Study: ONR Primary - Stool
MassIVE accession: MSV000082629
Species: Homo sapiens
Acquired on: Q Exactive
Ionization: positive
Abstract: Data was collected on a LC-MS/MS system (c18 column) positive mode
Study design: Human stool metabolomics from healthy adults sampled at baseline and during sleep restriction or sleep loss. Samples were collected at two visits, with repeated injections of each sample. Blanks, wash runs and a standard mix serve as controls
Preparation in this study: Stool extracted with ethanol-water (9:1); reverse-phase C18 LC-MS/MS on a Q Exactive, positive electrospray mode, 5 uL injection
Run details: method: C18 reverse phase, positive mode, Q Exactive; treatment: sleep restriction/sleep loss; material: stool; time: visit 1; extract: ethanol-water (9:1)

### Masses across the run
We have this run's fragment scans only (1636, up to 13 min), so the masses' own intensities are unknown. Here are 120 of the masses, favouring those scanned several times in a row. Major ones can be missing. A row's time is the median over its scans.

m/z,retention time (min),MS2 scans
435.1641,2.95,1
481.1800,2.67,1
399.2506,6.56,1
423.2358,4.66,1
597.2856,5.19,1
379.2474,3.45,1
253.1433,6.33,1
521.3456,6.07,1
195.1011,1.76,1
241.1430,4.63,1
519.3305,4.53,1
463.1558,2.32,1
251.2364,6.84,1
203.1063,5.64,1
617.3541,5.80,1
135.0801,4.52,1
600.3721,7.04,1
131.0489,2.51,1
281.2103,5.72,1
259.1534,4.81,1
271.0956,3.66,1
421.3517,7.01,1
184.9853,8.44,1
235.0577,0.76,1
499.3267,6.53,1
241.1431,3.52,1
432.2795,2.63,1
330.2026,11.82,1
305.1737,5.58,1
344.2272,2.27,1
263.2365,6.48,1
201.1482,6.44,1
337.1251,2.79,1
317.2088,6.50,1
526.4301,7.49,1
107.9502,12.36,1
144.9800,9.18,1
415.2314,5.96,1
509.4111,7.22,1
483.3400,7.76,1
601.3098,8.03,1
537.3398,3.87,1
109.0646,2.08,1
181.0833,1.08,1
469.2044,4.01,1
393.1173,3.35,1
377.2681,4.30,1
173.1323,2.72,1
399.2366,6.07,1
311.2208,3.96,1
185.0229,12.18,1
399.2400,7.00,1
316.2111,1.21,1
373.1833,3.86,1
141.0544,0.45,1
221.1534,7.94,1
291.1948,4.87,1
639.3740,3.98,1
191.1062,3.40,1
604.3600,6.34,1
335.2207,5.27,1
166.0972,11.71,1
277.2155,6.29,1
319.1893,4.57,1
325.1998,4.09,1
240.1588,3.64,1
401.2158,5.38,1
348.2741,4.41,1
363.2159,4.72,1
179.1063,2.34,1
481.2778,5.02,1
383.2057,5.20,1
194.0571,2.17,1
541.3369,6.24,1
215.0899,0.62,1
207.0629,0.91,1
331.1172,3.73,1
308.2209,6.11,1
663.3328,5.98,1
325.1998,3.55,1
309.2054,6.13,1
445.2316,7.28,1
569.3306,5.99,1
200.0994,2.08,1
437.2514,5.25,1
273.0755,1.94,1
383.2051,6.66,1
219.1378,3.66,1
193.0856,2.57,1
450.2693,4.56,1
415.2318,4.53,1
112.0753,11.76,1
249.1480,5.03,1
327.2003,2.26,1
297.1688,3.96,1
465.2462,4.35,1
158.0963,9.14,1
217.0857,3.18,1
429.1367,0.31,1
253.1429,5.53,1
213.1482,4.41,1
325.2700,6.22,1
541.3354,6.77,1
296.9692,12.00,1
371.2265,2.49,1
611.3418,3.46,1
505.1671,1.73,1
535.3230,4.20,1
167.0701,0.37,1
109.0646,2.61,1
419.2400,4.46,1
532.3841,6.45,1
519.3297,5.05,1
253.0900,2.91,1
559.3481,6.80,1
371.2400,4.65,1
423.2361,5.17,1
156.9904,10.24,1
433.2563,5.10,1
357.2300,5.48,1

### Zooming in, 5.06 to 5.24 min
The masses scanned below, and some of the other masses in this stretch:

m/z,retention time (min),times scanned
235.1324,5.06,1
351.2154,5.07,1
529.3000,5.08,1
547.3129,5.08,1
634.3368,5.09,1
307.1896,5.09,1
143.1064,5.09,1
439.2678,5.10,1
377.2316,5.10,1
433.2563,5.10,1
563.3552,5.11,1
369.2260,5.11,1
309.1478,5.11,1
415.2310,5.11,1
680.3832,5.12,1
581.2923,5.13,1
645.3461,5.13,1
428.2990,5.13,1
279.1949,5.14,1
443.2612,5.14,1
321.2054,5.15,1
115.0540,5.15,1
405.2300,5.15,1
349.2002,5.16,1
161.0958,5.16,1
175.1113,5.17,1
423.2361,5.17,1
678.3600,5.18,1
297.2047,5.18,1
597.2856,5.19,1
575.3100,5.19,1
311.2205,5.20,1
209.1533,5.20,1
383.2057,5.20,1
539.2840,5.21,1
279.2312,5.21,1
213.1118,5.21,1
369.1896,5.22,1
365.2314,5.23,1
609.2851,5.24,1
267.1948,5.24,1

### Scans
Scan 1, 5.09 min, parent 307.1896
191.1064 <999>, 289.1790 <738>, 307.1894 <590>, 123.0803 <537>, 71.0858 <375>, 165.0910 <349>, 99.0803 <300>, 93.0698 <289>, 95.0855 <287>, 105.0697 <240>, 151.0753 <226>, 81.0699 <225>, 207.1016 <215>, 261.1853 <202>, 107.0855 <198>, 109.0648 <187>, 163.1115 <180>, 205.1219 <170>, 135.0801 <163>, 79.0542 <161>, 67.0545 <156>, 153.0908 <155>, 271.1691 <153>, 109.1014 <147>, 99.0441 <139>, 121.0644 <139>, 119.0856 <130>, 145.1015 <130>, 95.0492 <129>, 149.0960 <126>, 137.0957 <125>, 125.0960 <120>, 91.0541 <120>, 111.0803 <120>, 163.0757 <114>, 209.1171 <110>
Ion formula C18H27O4+; adduct and structure open. Confidence 0.99.
Peak assignments:
- m/z 67.0545 C5H7+
- m/z 71.0858 C5H11+
- m/z 79.0542 C6H7+
- m/z 81.0699 C6H9+
- m/z 91.0541 C7H7+
- m/z 93.0698 C7H9+
- m/z 95.0492 C6H7O+
- m/z 95.0855 C7H11+
- m/z 99.0441 C5H7O2+
- m/z 99.0803 C6H11O+
- m/z 105.0697 C8H9+
- m/z 107.0855 C8H11+
- m/z 109.0648 C7H9O+
- m/z 109.1014 C8H13+
- m/z 111.0803 C7H11O+
- m/z 119.0856 C9H11+
- m/z 121.0644 C8H9O+
- m/z 137.0957 C9H13O+
- m/z 145.1015 C11H13+
- m/z 149.0960 C10H13O+
- m/z 151.0753 C9H11O2+
- m/z 153.0908 C9H13O2+
- m/z 163.0757 C10H11O2+
- m/z 163.1115 C11H15O+
- m/z 165.0910 C10H13O2+
- m/z 191.1064 C12H15O2+
- m/z 205.1219 C13H17O2+
- m/z 207.1016 C12H15O3+
- m/z 209.1171 C12H17O3+ (loss of C6H10O)
- m/z 261.1853 C17H25O2+ (loss of CH2O2)
- m/z 271.1691 C18H23O2+ (loss of 2 H2O)
- m/z 289.1790 C18H25O3+ (loss of H2O)
- m/z 307.1894 C18H27O4+ precursor

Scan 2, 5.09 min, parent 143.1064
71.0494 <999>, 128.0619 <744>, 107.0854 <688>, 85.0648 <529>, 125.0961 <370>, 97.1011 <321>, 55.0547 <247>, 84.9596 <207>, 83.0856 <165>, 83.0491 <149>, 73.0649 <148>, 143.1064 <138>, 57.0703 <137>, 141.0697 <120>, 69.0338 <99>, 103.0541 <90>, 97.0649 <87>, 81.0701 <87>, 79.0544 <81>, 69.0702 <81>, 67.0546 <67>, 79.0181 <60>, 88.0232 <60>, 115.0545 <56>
Ion formula C8H15O2+; adduct and structure open. Confidence 1.00.
Peak assignments:
- m/z 55.0547 C4H7+ (loss of C4H8O2)
- m/z 57.0703 C4H9+ (loss of C4H6O2)
- m/z 67.0546 C5H7+ (loss of C3H8O2)
- m/z 69.0338 C4H5O+ (loss of C4H10O)
- m/z 69.0702 C5H9+ (loss of C3H6O2)
- m/z 71.0494 C4H7O+ (loss of C4H8O)
- m/z 73.0649 C4H9O+ (loss of C4H6O)
- m/z 79.0544 C6H7+
- m/z 81.0701 C6H9+ (loss of C2H6O2)
- m/z 83.0491 C5H7O+ (loss of C3H8O)
- m/z 83.0856 C6H11+ (loss of C2H4O2)
- m/z 85.0648 C5H9O+ (loss of C3H6O)
- m/z 97.0649 C6H9O+ (loss of C2H6O)
- m/z 97.1011 C7H13+ (loss of CH2O2)
- m/z 107.0854 C8H11+ (loss of 2 H2O)
- m/z 143.1064 C8H15O2+ precursor

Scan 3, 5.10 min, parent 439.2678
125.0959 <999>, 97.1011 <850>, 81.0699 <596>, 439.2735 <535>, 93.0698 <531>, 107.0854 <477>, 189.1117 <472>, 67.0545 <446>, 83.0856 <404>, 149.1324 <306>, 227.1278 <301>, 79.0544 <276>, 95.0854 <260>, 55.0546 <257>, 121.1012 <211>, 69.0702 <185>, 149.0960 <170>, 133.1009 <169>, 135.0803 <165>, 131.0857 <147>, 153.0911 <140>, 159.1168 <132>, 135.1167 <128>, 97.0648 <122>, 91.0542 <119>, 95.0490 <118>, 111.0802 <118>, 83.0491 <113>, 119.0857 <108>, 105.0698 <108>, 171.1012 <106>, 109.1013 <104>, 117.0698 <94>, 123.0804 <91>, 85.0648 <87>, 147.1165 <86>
Formula candidates: C24H39O7+ 0.86. The first would be C24H38O7 as [M+H]+. Assuming C24H39O7+: assigned ions: 227.1278 C12H19O4+, 189.1117 C9H17O4+, 171.1012 C9H15O3+, 159.1168 C12H15+, 153.0911 C9H13O2+, 149.1324 C11H17+, 149.0960 C10H13O+, 147.1165 C11H15+, 135.1167 C10H15+, 133.1009 C10H13+, 131.0857 C10H11+, 119.0857 C9H11+, 117.0698 C9H9+, 111.0802 C7H11O+, 109.1013 C8H13+, 107.0854 C8H11+, 105.0698 C8H9+, 97.1011 C7H13+, 97.0648 C6H9O+, 95.0854 C7H11+, 95.0490 C6H7O+, 93.0698 C7H9+, 91.0542 C7H7+, 85.0648 C5H9O+, 83.0856 C6H11+, 83.0491 C5H7O+, 81.0699 C6H9+, 79.0544 C6H7+, 69.0702 C5H9+, 67.0545 C5H7+, 55.0546 C4H7+.

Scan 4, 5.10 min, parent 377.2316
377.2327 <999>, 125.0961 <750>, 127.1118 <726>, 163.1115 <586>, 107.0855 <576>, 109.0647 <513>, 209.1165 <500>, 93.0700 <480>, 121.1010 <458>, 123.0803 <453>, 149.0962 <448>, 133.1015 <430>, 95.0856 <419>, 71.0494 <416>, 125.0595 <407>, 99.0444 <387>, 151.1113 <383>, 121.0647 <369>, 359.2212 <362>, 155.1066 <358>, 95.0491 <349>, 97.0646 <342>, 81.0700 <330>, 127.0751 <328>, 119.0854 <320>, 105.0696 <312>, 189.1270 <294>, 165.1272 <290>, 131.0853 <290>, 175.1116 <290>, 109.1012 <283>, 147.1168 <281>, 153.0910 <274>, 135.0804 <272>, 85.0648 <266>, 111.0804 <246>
Best ion formula, uncertain: C22H33O5+. Confidence 0.84.
Peak assignments:
- m/z 71.0494 C4H7O+
- m/z 81.0700 C6H9+
- m/z 85.0648 C5H9O+
- m/z 93.0700 C7H9+
- m/z 95.0491 C6H7O+
- m/z 95.0856 C7H11+
- m/z 97.0646 C6H9O+
- m/z 99.0444 C5H7O2+
- m/z 105.0696 C8H9+
- m/z 107.0855 C8H11+
- m/z 109.0647 C7H9O+
- m/z 109.1012 C8H13+
- m/z 111.0804 C7H11O+
- m/z 119.0854 C9H11+
- m/z 121.0647 C8H9O+
- m/z 125.0595 C7H9O2+
- m/z 127.0751 C7H11O2+
- m/z 127.1118 C8H15O+
- m/z 131.0853 C10H11+
- m/z 133.1015 C10H13+
- m/z 147.1168 C11H15+
- m/z 149.0962 C10H13O+
- m/z 151.1113 C10H15O+
- m/z 153.0910 C9H13O2+
- m/z 155.1066 C9H15O2+
- m/z 163.1115 C11H15O+
- m/z 165.1272 C11H17O+
- m/z 175.1116 C12H15O+
- m/z 189.1270 C13H17O+
- m/z 209.1165 C12H17O3+
- m/z 359.2212 C22H31O4+ (loss of H2O)
- m/z 377.2327 C22H33O5+ precursor

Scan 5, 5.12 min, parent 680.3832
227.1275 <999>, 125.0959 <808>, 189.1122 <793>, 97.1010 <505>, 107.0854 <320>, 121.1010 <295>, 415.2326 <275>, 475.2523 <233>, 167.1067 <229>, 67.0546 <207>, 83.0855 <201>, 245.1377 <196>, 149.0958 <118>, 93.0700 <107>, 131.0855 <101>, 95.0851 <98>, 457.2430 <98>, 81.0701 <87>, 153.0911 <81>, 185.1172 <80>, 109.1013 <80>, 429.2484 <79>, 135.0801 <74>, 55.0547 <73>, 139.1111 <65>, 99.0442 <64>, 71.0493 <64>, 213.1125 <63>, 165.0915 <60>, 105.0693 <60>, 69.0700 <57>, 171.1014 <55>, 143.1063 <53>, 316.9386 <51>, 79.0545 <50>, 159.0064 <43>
Best ion formula, uncertain: C32H58NO14+.
Peak assignments:
- m/z 55.0547 C4H7+
- m/z 67.0546 C5H7+
- m/z 69.0700 C5H9+
- m/z 71.0493 C4H7O+
- m/z 79.0545 C6H7+
- m/z 81.0701 C6H9+
- m/z 83.0855 C6H11+
- m/z 93.0700 C7H9+
- m/z 95.0851 C7H11+
- m/z 97.1010 C7H13+
- m/z 99.0442 C5H7O2+
- m/z 105.0693 C8H9+
- m/z 107.0854 C8H11+
- m/z 109.1013 C8H13+
- m/z 131.0855 C10H11+
- m/z 139.1111 C9H15O+
- m/z 143.1063 C8H15O2+
- m/z 149.0958 C10H13O+
- m/z 153.0911 C9H13O2+
- m/z 165.0915 C10H13O2+
- m/z 167.1067 C10H15O2+
- m/z 171.1014 C9H15O3+
- m/z 185.1172 C10H17O3+
- m/z 189.1122 C9H17O4+
- m/z 213.1125 C11H17O4+
- m/z 227.1275 C12H19O4+
- m/z 245.1377 C12H21O5+
- m/z 415.2326 C21H35O8+
- m/z 429.2484 C22H37O8+
- m/z 457.2430 C23H37O9+
- m/z 475.2523 C23H39O10+

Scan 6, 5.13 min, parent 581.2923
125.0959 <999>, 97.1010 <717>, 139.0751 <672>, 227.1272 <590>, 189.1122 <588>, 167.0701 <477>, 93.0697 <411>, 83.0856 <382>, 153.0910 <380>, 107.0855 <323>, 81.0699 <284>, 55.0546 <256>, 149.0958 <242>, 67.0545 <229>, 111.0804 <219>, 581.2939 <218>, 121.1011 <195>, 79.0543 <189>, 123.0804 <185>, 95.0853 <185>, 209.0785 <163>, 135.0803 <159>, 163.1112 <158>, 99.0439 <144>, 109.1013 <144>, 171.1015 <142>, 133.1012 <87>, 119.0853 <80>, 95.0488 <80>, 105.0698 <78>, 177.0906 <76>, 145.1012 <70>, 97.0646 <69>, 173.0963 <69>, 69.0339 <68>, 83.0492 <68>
Formula candidates: C28H46NaO11+ 0.32. Fragments with one fitting formula: 171.1015 C9H15O3+, 167.0701 C9H11O3+, 163.1112 C11H15O+, 153.0910 C9H13O2+, 149.0958 C10H13O+, 145.1012 C11H13+, 133.1012 C10H13+, 119.0853 C9H11+, 111.0804 C7H11O+, 109.1013 C8H13+, 107.0855 C8H11+, 105.0698 C8H9+, 99.0439 C5H7O2+, 97.1010 C7H13+, 97.0646 C6H9O+, 95.0853 C7H11+, 95.0488 C6H7O+, 93.0697 C7H9+, 83.0856 C6H11+, 83.0492 C5H7O+, 81.0699 C6H9+, 79.0543 C6H7+, 69.0339 C4H5O+, 67.0545 C5H7+, 55.0546 C4H7+.

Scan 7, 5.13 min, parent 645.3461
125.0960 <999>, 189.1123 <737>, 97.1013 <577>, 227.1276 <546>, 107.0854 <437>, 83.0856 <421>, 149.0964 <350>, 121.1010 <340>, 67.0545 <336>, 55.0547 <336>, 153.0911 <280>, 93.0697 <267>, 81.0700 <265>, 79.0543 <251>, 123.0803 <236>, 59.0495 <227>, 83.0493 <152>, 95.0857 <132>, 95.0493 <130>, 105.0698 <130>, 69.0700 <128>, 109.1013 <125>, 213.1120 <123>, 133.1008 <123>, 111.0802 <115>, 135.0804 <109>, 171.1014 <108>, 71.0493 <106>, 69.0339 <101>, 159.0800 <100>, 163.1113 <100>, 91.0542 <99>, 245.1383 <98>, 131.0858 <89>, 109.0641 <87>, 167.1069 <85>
Formula candidates: C32H53O13+ 0.70. The first would be C32H52O13 as [M+H]+. Assuming C32H53O13+: peaks explained: 245.1383 C12H21O5+, 227.1276 C12H19O4+, 213.1120 C11H17O4+, 189.1123 C9H17O4+, 171.1014 C9H15O3+, 167.1069 C10H15O2+, 163.1113 C11H15O+, 159.0800 C11H11O+, 153.0911 C9H13O2+, 149.0964 C10H13O+, 133.1008 C10H13+, 131.0858 C10H11+, 111.0802 C7H11O+, 109.1013 C8H13+, 109.0641 C7H9O+, 107.0854 C8H11+, 105.0698 C8H9+, 97.1013 C7H13+, 95.0857 C7H11+, 95.0493 C6H7O+, 93.0697 C7H9+, 91.0542 C7H7+, 83.0856 C6H11+, 83.0493 C5H7O+, 81.0700 C6H9+, 79.0543 C6H7+, 71.0493 C4H7O+, 69.0700 C5H9+, 69.0339 C4H5O+, 67.0545 C5H7+, 59.0495 C3H7O+, 55.0547 C4H7+.

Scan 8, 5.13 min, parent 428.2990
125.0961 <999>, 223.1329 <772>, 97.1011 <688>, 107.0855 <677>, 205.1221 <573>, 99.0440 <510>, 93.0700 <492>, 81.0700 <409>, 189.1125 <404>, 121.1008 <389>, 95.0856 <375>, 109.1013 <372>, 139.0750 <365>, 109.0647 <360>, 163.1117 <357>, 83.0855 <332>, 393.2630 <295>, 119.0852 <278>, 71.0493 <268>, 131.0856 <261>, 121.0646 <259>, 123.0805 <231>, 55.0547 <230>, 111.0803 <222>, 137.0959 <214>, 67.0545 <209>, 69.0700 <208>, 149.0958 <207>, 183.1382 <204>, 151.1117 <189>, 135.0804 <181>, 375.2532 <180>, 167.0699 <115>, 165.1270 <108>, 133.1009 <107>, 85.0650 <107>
Ion C23H42NO6+, likely [M+NH4]+ of C23H38O6; structure open. Confidence 0.83.
Peak assignments:
- m/z 55.0547 C4H7+
- m/z 67.0545 C5H7+
- m/z 69.0700 C5H9+
- m/z 71.0493 C4H7O+
- m/z 81.0700 C6H9+
- m/z 83.0855 C6H11+
- m/z 85.0650 C5H9O+
- m/z 93.0700 C7H9+
- m/z 95.0856 C7H11+
- m/z 97.1011 C7H13+
- m/z 99.0440 C5H7O2+
- m/z 107.0855 C8H11+
- m/z 109.0647 C7H9O+
- m/z 109.1013 C8H13+
- m/z 111.0803 C7H11O+
- m/z 119.0852 C9H11+
- m/z 121.0646 C8H9O+
- m/z 131.0856 C10H11+
- m/z 133.1009 C10H13+
- m/z 137.0959 C9H13O+
- m/z 139.0750 C8H11O2+
- m/z 149.0958 C10H13O+
- m/z 151.1117 C10H15O+
- m/z 163.1117 C11H15O+
- m/z 165.1270 C11H17O+
- m/z 167.0699 C9H11O3+
- m/z 183.1382 C11H19O2+
- m/z 189.1125 C9H17O4+
- m/z 205.1221 C13H17O2+
- m/z 223.1329 C13H19O3+
- m/z 375.2532 C23H35O4+ (loss of 2 H2O + NH3)
- m/z 393.2630 C23H37O5+ (loss of H2O + NH3)

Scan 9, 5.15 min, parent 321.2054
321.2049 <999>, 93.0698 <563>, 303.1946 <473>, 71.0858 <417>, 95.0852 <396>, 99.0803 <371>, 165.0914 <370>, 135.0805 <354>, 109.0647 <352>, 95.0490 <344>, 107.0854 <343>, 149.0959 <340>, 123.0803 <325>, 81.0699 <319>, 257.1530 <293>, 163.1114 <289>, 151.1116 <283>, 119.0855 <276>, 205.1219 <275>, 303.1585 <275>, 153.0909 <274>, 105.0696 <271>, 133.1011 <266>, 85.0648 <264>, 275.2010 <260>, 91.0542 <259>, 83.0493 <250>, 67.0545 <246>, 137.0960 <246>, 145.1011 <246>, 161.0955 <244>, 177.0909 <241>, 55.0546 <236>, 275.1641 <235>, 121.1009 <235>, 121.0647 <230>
Ion formula C19H29O4+; adduct and structure open. A better scan would help confirm this. Confidence 0.97.
Peak assignments:
- m/z 55.0546 C4H7+
- m/z 67.0545 C5H7+
- m/z 71.0858 C5H11+
- m/z 81.0699 C6H9+
- m/z 83.0493 C5H7O+
- m/z 85.0648 C5H9O+
- m/z 91.0542 C7H7+
- m/z 93.0698 C7H9+
- m/z 95.0490 C6H7O+
- m/z 95.0852 C7H11+
- m/z 99.0803 C6H11O+
- m/z 105.0696 C8H9+
- m/z 107.0854 C8H11+
- m/z 109.0647 C7H9O+
- m/z 119.0855 C9H11+
- m/z 121.0647 C8H9O+
- m/z 133.1011 C10H13+
- m/z 137.0960 C9H13O+
- m/z 145.1011 C11H13+
- m/z 149.0959 C10H13O+
- m/z 151.1116 C10H15O+
- m/z 153.0909 C9H13O2+
- m/z 161.0955 C11H13O+
- m/z 163.1114 C11H15O+
- m/z 165.0914 C10H13O2+
- m/z 177.0909 C11H13O2+
- m/z 205.1219 C13H17O2+
- m/z 257.1530 C17H21O2+
- m/z 275.1641 C17H23O3+ (loss of C2H6O)
- m/z 275.2010 C18H27O2+ (loss of CH2O2)
- m/z 303.1946 C19H27O3+ (loss of H2O)
- m/z 321.2049 C19H29O4+ precursor

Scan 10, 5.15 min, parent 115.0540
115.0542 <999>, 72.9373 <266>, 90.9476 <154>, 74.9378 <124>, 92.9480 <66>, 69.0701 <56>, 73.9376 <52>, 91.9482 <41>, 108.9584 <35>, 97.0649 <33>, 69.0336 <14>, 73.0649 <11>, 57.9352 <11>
No annotation.

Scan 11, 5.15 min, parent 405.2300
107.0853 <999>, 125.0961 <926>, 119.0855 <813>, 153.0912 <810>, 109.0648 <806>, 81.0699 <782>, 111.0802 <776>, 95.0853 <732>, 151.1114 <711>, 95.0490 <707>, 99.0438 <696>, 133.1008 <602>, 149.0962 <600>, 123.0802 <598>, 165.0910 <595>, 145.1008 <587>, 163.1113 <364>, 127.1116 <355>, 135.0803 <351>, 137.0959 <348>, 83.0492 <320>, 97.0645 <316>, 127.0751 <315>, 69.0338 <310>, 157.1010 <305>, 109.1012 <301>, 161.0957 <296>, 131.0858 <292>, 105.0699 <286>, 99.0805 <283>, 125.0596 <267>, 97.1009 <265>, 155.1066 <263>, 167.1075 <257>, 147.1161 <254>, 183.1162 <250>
Formula candidates: C20H37O6S+ 0.24. Fragments with one fitting formula: 165.0910 C10H13O2+, 163.1113 C11H15O+, 157.1010 C12H13+, 155.1066 C9H15O2+, 153.0912 C9H13O2+, 151.1114 C10H15O+, 149.0962 C10H13O+, 145.1008 C11H13+, 137.0959 C9H13O+, 133.1008 C10H13+, 131.0858 C10H11+, 127.1116 C8H15O+, 127.0751 C7H11O2+, 125.0596 C7H9O2+, 119.0855 C9H11+, 111.0802 C7H11O+, 109.1012 C8H13+, 109.0648 C7H9O+, 107.0853 C8H11+, 105.0699 C8H9+, 99.0805 C6H11O+, 99.0438 C5H7O2+, 97.1009 C7H13+, 97.0645 C6H9O+, 95.0853 C7H11+, 95.0490 C6H7O+, 83.0492 C5H7O+, 81.0699 C6H9+, 69.0338 C4H5O+.

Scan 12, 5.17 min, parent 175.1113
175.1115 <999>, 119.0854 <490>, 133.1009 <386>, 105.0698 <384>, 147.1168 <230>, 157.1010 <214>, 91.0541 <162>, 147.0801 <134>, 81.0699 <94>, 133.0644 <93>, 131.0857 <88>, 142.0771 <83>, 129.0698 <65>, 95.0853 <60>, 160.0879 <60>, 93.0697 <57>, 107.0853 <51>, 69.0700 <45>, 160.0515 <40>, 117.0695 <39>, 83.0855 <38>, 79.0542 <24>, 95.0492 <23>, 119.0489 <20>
Ion formula C12H15O+; adduct and structure open. Confidence 1.00.
Peak assignments:
- m/z 69.0700 C5H9+
- m/z 79.0542 C6H7+ (loss of C6H8O)
- m/z 81.0699 C6H9+ (loss of C6H6O)
- m/z 83.0855 C6H11+ (loss of C6H4O)
- m/z 91.0541 C7H7+ (loss of C5H8O)
- m/z 93.0697 C7H9+ (loss of C5H6O)
- m/z 95.0492 C6H7O+ (loss of C6H8)
- m/z 95.0853 C7H11+ (loss of C5H4O)
- m/z 105.0698 C8H9+ (loss of C4H6O)
- m/z 107.0853 C8H11+ (loss of C4H4O)
- m/z 117.0695 C9H9+ (loss of C3H6O)
- m/z 119.0489 C8H7O+ (loss of C4H8)
- m/z 119.0854 C9H11+ (loss of C3H4O)
- m/z 129.0698 C10H9+ (loss of C2H6O)
- m/z 131.0857 C10H11+ (loss of C2H4O)
- m/z 133.0644 C9H9O+ (loss of C3H6)
- m/z 133.1009 C10H13+ (loss of C2H2O)
- m/z 142.0771 C11H10+•
- m/z 147.0801 C10H11O+ (loss of C2H4)
- m/z 147.1168 C11H15+ (loss of CO)
- m/z 157.1010 C12H13+ (loss of H2O)
- m/z 160.0879 C11H12O+•
- m/z 175.1115 C12H15O+ precursor

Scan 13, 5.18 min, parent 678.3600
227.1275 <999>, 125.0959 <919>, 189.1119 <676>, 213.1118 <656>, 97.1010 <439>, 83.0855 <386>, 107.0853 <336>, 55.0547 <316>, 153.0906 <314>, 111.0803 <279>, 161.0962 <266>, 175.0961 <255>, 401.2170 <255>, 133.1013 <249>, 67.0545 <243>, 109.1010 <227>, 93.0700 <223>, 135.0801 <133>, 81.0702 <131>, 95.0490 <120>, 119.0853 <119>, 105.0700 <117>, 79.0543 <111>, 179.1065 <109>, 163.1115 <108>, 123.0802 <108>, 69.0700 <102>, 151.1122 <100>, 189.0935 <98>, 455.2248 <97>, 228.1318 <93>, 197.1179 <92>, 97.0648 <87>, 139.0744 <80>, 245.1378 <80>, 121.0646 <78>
Formula candidates: C32H57NO12P+ 0.42; C37H53NNaO9+ 0.09. Fragments with one fitting formula: 163.1115 C11H15O+, 133.1013 C10H13+, 121.0646 C8H9O+, 119.0853 C9H11+, 111.0803 C7H11O+, 109.1010 C8H13+, 107.0853 C8H11+, 105.0700 C8H9+, 97.1010 C7H13+, 97.0648 C6H9O+, 95.0490 C6H7O+, 93.0700 C7H9+, 83.0855 C6H11+, 81.0702 C6H9+, 79.0543 C6H7+, 69.0700 C5H9+, 67.0545 C5H7+, 55.0547 C4H7+.

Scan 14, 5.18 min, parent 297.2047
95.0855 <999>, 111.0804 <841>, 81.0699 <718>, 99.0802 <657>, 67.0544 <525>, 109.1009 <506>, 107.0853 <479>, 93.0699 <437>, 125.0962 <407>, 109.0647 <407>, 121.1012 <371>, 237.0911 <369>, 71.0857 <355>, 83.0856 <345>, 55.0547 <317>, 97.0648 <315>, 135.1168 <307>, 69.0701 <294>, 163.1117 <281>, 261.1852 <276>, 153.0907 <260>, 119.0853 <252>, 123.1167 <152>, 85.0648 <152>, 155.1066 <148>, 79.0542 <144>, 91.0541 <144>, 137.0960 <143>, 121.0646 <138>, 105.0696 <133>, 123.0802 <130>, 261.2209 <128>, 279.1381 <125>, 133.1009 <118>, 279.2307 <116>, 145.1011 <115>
Ion formula C17H29O4+; adduct and structure open. Confidence 0.98.
Peak assignments:
- m/z 55.0547 C4H7+
- m/z 67.0544 C5H7+
- m/z 69.0701 C5H9+
- m/z 71.0857 C5H11+
- m/z 79.0542 C6H7+
- m/z 81.0699 C6H9+
- m/z 83.0856 C6H11+
- m/z 85.0648 C5H9O+
- m/z 91.0541 C7H7+
- m/z 93.0699 C7H9+
- m/z 95.0855 C7H11+
- m/z 97.0648 C6H9O+
- m/z 99.0802 C6H11O+
- m/z 105.0696 C8H9+
- m/z 107.0853 C8H11+
- m/z 109.0647 C7H9O+
- m/z 109.1009 C8H13+
- m/z 111.0804 C7H11O+
- m/z 119.0853 C9H11+
- m/z 121.0646 C8H9O+
- m/z 123.1167 C9H15+
- m/z 133.1009 C10H13+
- m/z 135.1168 C10H15+
- m/z 137.0960 C9H13O+
- m/z 145.1011 C11H13+
- m/z 153.0907 C9H13O2+
- m/z 155.1066 C9H15O2+
- m/z 163.1117 C11H15O+
- m/z 261.1852 C17H25O2+ (loss of 2 H2O)

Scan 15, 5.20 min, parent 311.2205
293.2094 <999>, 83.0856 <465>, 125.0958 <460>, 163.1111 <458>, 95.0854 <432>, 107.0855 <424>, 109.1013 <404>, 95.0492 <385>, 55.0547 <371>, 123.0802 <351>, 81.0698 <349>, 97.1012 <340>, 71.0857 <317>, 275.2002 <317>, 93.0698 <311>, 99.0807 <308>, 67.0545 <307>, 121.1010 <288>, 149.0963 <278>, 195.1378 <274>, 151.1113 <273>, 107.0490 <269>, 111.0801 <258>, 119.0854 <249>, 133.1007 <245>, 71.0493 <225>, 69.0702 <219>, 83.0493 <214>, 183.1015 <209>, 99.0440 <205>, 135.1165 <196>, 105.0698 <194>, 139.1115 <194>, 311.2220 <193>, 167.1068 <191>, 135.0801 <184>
Ion formula C18H31O4+; adduct and structure open. Confidence 1.00.
Peak assignments:
- m/z 55.0547 C4H7+
- m/z 67.0545 C5H7+
- m/z 69.0702 C5H9+
- m/z 71.0493 C4H7O+
- m/z 71.0857 C5H11+
- m/z 81.0698 C6H9+
- m/z 83.0493 C5H7O+
- m/z 83.0856 C6H11+
- m/z 93.0698 C7H9+
- m/z 95.0492 C6H7O+
- m/z 95.0854 C7H11+
- m/z 97.1012 C7H13+
- m/z 99.0440 C5H7O2+
- m/z 99.0807 C6H11O+
- m/z 105.0698 C8H9+
- m/z 107.0490 C7H7O+
- m/z 107.0855 C8H11+
- m/z 109.1013 C8H13+
- m/z 111.0801 C7H11O+
- m/z 119.0854 C9H11+
- m/z 133.1007 C10H13+
- m/z 135.1165 C10H15+
- m/z 139.1115 C9H15O+
- m/z 149.0963 C10H13O+
- m/z 151.1113 C10H15O+
- m/z 163.1111 C11H15O+
- m/z 167.1068 C10H15O2+
- m/z 183.1015 C10H15O3+
- m/z 195.1378 C12H19O2+
- m/z 275.2002 C18H27O2+ (loss of 2 H2O)
- m/z 311.2220 C18H31O4+ precursor

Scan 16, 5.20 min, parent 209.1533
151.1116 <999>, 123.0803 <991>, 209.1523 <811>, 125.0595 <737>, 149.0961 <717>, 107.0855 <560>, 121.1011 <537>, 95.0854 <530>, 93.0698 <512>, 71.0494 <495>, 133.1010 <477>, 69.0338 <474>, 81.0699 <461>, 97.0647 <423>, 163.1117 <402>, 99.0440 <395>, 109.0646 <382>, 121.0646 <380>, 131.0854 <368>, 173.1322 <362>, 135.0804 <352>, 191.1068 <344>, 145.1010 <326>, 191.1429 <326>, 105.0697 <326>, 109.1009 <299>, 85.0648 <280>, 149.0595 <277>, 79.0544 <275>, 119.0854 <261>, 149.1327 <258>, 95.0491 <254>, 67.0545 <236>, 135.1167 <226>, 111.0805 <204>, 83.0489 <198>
Ion C13H21O2+, likely [M+H]+ of C13H20O2; structure open. Confidence 0.76.
Peak assignments:
- m/z 67.0545 C5H7+
- m/z 69.0338 C4H5O+
- m/z 71.0494 C4H7O+
- m/z 79.0544 C6H7+
- m/z 81.0699 C6H9+
- m/z 83.0489 C5H7O+
- m/z 85.0648 C5H9O+
- m/z 93.0698 C7H9+
- m/z 95.0491 C6H7O+
- m/z 95.0854 C7H11+
- m/z 97.0647 C6H9O+
- m/z 99.0440 C5H7O2+
- m/z 105.0697 C8H9+
- m/z 107.0855 C8H11+
- m/z 109.0646 C7H9O+
- m/z 109.1009 C8H13+
- m/z 111.0805 C7H11O+ (loss of C6H10O)
- m/z 119.0854 C9H11+ (loss of C4H10O2)
- m/z 121.0646 C8H9O+ (loss of C5H12O)
- m/z 125.0595 C7H9O2+ (loss of C6H12)
- m/z 131.0854 C10H11+
- m/z 133.1010 C10H13+ (loss of C3H8O2)
- m/z 135.1167 C10H15+ (loss of C3H6O2)
- m/z 145.1010 C11H13+
- m/z 149.0961 C10H13O+ (loss of C3H8O)
- m/z 149.1327 C11H17+ (loss of C2H4O2)
- m/z 151.1116 C10H15O+ (loss of C3H6O)
- m/z 163.1117 C11H15O+ (loss of C2H6O)
- m/z 173.1322 C13H17+ (loss of 2 H2O)
- m/z 191.1429 C13H19O+ (loss of H2O)
- m/z 209.1523 C13H21O2+ precursor
Possible structures for C13H20O2 [M+H]+ (probability):
- CC(=O)C=CC12OC1(C)CCCC2(C)C 13%
- hydroxy-beta-ionone, CC(=O)C=CC1=C(C)CC(O)CC1(C)C 5%
- not listed 82%

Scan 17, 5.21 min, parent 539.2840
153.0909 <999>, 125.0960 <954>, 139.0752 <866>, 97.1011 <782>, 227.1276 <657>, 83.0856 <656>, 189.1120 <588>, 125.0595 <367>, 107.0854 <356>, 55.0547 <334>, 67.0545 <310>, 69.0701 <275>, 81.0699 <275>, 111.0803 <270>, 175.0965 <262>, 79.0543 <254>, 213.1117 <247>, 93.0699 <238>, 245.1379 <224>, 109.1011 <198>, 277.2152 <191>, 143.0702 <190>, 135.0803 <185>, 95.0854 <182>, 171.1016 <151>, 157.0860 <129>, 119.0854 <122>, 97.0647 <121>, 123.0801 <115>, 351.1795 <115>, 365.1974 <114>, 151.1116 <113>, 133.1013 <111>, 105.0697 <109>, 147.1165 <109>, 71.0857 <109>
Ion formula C28H43O10+; adduct and structure open. Confidence 0.93.
Peak assignments:
- m/z 55.0547 C4H7+
- m/z 67.0545 C5H7+
- m/z 69.0701 C5H9+
- m/z 71.0857 C5H11+
- m/z 79.0543 C6H7+
- m/z 81.0699 C6H9+
- m/z 83.0856 C6H11+
- m/z 93.0699 C7H9+
- m/z 95.0854 C7H11+
- m/z 97.0647 C6H9O+
- m/z 97.1011 C7H13+
- m/z 105.0697 C8H9+
- m/z 107.0854 C8H11+
- m/z 109.1011 C8H13+
- m/z 111.0803 C7H11O+
- m/z 119.0854 C9H11+
- m/z 125.0595 C7H9O2+
- m/z 133.1013 C10H13+
- m/z 139.0752 C8H11O2+
- m/z 143.0702 C7H11O3+
- m/z 147.1165 C11H15+
- m/z 151.1116 C10H15O+
- m/z 153.0909 C9H13O2+
- m/z 157.0860 C8H13O3+
- m/z 171.1016 C9H15O3+
- m/z 175.0965 C8H15O4+
- m/z 189.1120 C9H17O4+
- m/z 213.1117 C11H17O4+
- m/z 227.1276 C12H19O4+
- m/z 245.1379 C12H21O5+
- m/z 277.2152 C18H29O2+
- m/z 351.1795 C19H27O6+

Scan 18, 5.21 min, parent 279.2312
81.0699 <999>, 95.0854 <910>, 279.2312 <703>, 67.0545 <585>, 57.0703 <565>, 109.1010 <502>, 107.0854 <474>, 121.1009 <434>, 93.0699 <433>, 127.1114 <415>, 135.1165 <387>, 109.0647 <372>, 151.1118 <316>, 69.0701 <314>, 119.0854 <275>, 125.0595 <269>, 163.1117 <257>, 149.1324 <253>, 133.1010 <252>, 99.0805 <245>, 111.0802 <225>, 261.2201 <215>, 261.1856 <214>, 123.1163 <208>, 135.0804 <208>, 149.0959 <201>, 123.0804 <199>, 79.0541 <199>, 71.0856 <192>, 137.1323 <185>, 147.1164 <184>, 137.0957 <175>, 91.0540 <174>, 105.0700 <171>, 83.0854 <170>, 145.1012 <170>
Ion formula C18H31O2+; adduct and structure open. Confidence 1.00.
Peak assignments:
- m/z 57.0703 C4H9+
- m/z 67.0545 C5H7+
- m/z 69.0701 C5H9+
- m/z 71.0856 C5H11+
- m/z 79.0541 C6H7+
- m/z 81.0699 C6H9+
- m/z 83.0854 C6H11+
- m/z 91.0540 C7H7+
- m/z 93.0699 C7H9+
- m/z 95.0854 C7H11+
- m/z 99.0805 C6H11O+
- m/z 105.0700 C8H9+
- m/z 107.0854 C8H11+
- m/z 109.0647 C7H9O+
- m/z 109.1010 C8H13+
- m/z 111.0802 C7H11O+
- m/z 119.0854 C9H11+
- m/z 123.1163 C9H15+
- m/z 125.0595 C7H9O2+
- m/z 127.1114 C8H15O+
- m/z 133.1010 C10H13+
- m/z 135.1165 C10H15+
- m/z 137.0957 C9H13O+
- m/z 137.1323 C10H17+
- m/z 145.1012 C11H13+
- m/z 147.1164 C11H15+
- m/z 149.0959 C10H13O+
- m/z 149.1324 C11H17+
- m/z 151.1118 C10H15O+
- m/z 163.1117 C11H15O+
- m/z 279.2312 C18H31O2+ precursor

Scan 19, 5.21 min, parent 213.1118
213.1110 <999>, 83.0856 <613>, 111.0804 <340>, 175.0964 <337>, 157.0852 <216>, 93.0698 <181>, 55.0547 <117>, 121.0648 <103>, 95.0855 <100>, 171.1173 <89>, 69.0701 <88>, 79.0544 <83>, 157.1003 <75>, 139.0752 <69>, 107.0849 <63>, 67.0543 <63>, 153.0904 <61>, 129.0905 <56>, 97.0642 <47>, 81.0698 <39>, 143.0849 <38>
Ion formula C11H17O4+; adduct and structure open. Confidence 0.99.
Peak assignments:
- m/z 55.0547 C4H7+
- m/z 67.0543 C5H7+
- m/z 69.0701 C5H9+
- m/z 79.0544 C6H7+
- m/z 81.0698 C6H9+
- m/z 83.0856 C6H11+
- m/z 93.0698 C7H9+
- m/z 95.0855 C7H11+
- m/z 97.0642 C6H9O+
- m/z 107.0849 C8H11+
- m/z 111.0804 C7H11O+
- m/z 121.0648 C8H9O+ (loss of C3H8O3)
- m/z 129.0905 C7H13O2+ (loss of C4H4O2)
- m/z 139.0752 C8H11O2+ (loss of C3H6O2)
- m/z 153.0904 C9H13O2+ (loss of C2H4O2)
- m/z 157.0852 C8H13O3+ (loss of C3H4O)
- m/z 175.0964 C8H15O4+ (loss of C3H2)
- m/z 213.1110 C11H17O4+ precursor

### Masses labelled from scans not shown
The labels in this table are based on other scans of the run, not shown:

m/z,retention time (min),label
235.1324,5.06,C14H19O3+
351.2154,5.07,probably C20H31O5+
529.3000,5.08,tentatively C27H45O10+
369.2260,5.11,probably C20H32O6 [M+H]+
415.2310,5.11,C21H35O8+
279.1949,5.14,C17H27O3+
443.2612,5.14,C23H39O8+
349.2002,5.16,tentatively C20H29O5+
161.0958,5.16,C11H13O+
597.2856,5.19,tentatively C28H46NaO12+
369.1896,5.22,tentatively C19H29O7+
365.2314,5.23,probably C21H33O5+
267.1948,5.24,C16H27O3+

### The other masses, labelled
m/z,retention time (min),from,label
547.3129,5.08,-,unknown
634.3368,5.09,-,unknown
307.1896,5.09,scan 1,C18H27O4+
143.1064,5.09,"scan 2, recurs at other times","C8H15O2+ (perhaps background, or a peak's tail)"
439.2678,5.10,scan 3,unknown
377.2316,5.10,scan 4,tentatively C22H33O5+
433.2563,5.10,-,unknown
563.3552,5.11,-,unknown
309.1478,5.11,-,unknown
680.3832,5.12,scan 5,tentatively C32H58NO14+
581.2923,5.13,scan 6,unknown
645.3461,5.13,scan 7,unknown
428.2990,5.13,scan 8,probably C23H38O6 [M+NH4]+
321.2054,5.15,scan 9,probably C19H29O4+
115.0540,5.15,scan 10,unknown
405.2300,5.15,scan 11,unknown
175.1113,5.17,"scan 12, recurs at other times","C12H15O+ (perhaps background, or a peak's tail)"
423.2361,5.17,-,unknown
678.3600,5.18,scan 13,unknown
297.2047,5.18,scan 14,C17H29O4+
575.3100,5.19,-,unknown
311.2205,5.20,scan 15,C18H31O4+
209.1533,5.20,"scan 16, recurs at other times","probably C13H20O2 [M+H]+ (perhaps background, or a peak's tail)"
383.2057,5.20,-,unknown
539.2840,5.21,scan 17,C28H43O10+
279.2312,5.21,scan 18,C18H31O2+
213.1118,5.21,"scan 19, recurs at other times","C11H17O4+ (perhaps background, or a peak's tail)"
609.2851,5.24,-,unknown